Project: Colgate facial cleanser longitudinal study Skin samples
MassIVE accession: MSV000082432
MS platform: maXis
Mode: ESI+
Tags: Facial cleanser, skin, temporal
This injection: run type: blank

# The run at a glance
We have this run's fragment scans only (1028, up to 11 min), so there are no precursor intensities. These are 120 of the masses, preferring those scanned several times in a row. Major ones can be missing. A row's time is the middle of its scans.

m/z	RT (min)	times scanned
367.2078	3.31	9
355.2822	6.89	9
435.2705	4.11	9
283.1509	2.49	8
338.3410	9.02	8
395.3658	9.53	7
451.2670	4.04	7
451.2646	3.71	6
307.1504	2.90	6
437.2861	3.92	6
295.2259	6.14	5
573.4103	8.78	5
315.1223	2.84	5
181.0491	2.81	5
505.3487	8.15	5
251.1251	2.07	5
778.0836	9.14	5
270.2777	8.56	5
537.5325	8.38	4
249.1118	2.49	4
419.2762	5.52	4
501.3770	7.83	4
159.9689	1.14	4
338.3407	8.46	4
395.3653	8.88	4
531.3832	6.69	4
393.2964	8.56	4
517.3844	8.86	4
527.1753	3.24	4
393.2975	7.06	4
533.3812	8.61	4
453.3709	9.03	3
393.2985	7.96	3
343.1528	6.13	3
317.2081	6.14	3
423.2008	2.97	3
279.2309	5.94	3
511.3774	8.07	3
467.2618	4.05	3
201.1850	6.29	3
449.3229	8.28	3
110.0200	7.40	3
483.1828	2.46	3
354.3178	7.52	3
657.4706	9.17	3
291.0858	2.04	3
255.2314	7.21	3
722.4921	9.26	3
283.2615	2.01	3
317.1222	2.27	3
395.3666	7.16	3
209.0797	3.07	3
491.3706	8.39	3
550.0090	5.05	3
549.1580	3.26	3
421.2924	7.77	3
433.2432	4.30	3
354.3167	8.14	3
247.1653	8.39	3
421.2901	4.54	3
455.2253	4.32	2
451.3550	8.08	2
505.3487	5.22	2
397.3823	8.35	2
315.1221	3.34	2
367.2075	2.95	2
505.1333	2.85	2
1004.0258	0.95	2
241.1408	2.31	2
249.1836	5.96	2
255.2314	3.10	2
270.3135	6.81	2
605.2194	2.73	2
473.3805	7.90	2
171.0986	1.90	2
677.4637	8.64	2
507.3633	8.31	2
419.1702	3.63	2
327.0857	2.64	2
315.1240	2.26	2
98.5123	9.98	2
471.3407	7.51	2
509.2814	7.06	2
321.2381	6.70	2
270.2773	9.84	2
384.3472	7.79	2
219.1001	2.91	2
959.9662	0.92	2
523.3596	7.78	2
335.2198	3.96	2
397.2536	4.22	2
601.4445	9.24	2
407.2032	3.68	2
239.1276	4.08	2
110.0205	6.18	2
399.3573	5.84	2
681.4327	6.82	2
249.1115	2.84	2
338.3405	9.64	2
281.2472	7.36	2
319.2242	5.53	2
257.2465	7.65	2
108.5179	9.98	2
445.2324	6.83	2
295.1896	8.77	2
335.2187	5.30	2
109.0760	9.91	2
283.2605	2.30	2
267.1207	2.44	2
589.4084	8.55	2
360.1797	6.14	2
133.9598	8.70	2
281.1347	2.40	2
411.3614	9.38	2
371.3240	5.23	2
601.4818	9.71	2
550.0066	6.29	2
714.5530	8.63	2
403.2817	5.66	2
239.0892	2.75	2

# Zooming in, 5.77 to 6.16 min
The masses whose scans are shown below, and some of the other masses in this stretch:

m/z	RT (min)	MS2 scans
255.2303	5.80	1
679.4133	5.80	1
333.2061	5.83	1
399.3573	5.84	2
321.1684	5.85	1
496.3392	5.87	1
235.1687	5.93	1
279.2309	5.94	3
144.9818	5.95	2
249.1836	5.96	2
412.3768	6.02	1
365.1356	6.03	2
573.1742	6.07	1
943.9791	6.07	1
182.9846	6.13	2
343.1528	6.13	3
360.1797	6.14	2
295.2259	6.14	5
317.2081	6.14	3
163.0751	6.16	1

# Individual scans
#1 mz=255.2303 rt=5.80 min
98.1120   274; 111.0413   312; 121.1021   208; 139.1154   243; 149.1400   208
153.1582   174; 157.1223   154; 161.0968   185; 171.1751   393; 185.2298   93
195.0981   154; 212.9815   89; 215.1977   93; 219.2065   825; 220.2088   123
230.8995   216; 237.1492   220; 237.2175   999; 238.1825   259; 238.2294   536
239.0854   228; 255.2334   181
Fragment formulas: 171.1751 C11H23O+, 157.1223 C9H17O2+, 121.1021 C9H13+. Tentative composition C16H31O2+.

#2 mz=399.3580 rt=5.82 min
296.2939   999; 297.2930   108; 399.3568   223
Likely formula C23H46N2O3 ([M+H]+, ion C23H47N2O3+). This scan alone may not settle the call.
Possible structures for C23H46N2O3 [M+H]+ (probability):
- pendecamaine, CCCCCCCCCCCCCCCC(=O)NCCC[N+](C)(C)CC(=O)[O-] 39%
- other 61%

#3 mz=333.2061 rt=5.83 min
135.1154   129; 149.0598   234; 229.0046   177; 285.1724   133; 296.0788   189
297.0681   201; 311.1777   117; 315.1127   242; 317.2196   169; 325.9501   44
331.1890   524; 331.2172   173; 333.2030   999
Tentative composition C20H29O4+. This scan alone may not settle the call.

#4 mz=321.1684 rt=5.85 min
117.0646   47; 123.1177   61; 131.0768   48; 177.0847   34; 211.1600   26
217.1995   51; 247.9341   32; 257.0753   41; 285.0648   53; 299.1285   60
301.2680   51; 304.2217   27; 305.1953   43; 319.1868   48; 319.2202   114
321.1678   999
By mass alone: 123.1177 C9H15+, 117.0646 C4H9N2O2+.

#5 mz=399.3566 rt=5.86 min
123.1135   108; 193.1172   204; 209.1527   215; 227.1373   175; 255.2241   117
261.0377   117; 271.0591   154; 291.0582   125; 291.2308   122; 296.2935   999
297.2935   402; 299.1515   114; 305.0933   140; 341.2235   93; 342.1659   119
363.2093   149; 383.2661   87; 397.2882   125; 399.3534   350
Assigned ions: 296.2935 C19H38NO+, 209.1527 C13H21O2+. Tentative composition C23H47N2O3+. Some main peaks are unassigned, so the spectrum may be mixed.

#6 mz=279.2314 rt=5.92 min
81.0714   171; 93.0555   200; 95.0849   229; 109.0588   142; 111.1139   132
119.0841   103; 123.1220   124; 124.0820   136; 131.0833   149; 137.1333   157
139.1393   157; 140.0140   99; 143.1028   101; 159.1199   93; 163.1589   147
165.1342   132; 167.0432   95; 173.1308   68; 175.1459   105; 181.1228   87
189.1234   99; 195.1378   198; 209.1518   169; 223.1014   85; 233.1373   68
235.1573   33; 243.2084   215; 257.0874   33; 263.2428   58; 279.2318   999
Assigned product ions: 243.2084 C18H27+, 195.1378 C12H19O2+, 95.0849 C7H11+. The ion is C18H31O2+.

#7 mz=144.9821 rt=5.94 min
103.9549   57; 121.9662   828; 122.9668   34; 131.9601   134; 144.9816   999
Likely inorganic or metal-containing ion.

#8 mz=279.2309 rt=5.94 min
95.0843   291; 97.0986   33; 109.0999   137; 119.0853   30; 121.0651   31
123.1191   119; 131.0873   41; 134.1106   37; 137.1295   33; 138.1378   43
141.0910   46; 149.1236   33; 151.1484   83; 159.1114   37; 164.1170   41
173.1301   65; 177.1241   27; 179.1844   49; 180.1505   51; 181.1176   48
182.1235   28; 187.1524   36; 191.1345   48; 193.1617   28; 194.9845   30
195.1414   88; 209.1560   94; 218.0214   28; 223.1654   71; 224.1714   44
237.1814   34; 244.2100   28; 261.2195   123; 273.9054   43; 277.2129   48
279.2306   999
Fragment formulas: 109.0999 C8H13+, 95.0843 C7H11+. Likely formula C18H30O2 ([M+H]+, ion C18H31O2+).

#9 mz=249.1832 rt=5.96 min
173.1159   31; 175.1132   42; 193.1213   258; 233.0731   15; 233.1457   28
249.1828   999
Tentative composition C16H25O2+.

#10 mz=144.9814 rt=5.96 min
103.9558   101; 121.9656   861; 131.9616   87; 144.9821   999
Likely inorganic or metal-containing ion.

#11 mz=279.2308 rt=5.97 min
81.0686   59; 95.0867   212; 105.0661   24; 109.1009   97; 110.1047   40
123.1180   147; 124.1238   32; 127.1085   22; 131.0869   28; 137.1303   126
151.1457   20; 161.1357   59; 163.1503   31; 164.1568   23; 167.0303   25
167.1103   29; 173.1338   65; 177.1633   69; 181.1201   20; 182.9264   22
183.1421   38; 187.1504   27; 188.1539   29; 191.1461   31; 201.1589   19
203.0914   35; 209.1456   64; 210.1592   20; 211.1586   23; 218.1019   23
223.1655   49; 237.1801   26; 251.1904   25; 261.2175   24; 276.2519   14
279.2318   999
The ion is C18H31O2+.

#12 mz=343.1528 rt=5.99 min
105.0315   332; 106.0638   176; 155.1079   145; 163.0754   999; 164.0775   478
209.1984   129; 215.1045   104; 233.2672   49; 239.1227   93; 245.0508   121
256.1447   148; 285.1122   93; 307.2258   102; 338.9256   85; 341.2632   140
The ion is C20H23O5+. This scan alone may not settle the call.

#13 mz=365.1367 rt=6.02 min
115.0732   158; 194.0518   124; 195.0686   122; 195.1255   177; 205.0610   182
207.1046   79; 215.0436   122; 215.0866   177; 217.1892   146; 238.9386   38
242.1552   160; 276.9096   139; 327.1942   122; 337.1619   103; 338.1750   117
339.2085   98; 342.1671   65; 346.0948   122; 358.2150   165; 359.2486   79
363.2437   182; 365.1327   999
The ion is C20H22NaO5+. This ion alone may not settle the call. Some main peaks are unassigned, so the spectrum may be mixed.

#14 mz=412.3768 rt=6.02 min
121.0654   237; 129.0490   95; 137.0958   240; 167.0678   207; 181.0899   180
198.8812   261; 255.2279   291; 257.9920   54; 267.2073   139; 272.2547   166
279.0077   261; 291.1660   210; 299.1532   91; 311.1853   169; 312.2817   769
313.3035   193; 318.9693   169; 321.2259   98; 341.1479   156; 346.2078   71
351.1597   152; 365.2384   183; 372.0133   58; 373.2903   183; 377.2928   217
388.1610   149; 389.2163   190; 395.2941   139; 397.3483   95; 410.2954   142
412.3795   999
The ion is C25H50NO3+. This scan alone may not settle the call. Some main peaks are unassigned, so the spectrum may be mixed.

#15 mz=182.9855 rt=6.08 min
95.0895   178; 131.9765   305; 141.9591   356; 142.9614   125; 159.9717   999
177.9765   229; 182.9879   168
Likely inorganic or metal-containing ion.

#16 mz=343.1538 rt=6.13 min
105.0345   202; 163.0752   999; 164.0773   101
Assigned ions: 163.0752 C10H11O2+, 105.0345 C7H5O+. [M+H]+ of C20H22O5; best candidate, uncertain: Di(propylene glycol) dibenzoate, CC(COCC(C)OC(=O)c1ccccc1)OC(=O)c1ccccc1. Likely class: Benzene and substituted derivatives.
Possible structures for C20H22O5 [M+H]+ (probability):
- Di(propylene glycol) dibenzoate, CC(COCC(C)OC(=O)c1ccccc1)OC(=O)c1ccccc1 61%
- 2-(2-benzoyloxypropoxy)propyl benzoate, CC(COC(=O)c1ccccc1)OCC(C)OC(=O)c1ccccc1 11%
- 3-(3-benzoyloxypropoxy)propyl benzoate, O=C(OCCCOCCCOC(=O)c1ccccc1)c1ccccc1 10%
- 2-(1-benzoyloxypropan-2-yloxy)propyl benzoate, CC(COC(=O)c1ccccc1)OC(C)COC(=O)c1ccccc1 9%
- other 9%

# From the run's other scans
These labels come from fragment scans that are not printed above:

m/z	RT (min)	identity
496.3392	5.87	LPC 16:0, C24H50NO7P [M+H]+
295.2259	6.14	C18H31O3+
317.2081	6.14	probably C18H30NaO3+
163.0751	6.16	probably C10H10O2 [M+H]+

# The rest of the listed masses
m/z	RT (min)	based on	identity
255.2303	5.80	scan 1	tentatively C16H31O2+
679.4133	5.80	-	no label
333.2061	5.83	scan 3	tentatively C20H29O4+
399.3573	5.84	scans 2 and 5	probably C23H46N2O3 [M+H]+
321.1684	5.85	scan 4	no label
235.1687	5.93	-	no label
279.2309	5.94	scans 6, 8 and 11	probably C18H30O2 [M+H]+
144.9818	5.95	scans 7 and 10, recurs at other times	probably an inorganic or metal-containing ion (perhaps background, or a peak's tail)
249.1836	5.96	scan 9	tentatively C16H25O2+
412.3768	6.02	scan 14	probably C25H50NO3+ (the spectrum may be mixed)
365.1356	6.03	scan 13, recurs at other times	probably C20H22NaO5+ (the spectrum may be mixed) (perhaps background, or a peak's tail)
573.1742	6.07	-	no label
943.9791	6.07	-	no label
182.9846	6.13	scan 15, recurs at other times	probably an inorganic or metal-containing ion (perhaps background, or a peak's tail)
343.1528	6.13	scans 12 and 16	tentatively Di(propylene glycol) dibenzoate, C20H22O5 [M+H]+, usually a lab contaminant
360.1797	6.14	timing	probably [M+NH4]+ of the molecule that gives 343.1528 (tentatively Di(propylene glycol) dibenzoate), usually a lab contaminant

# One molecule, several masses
- At 6.13 min, 2 masses probably come from one molecule, tentatively Di(propylene glycol) dibenzoate (C20H22O5), usually a lab contaminant: 343.1528 [M+H]+ and 360.1797 [M+NH4]+.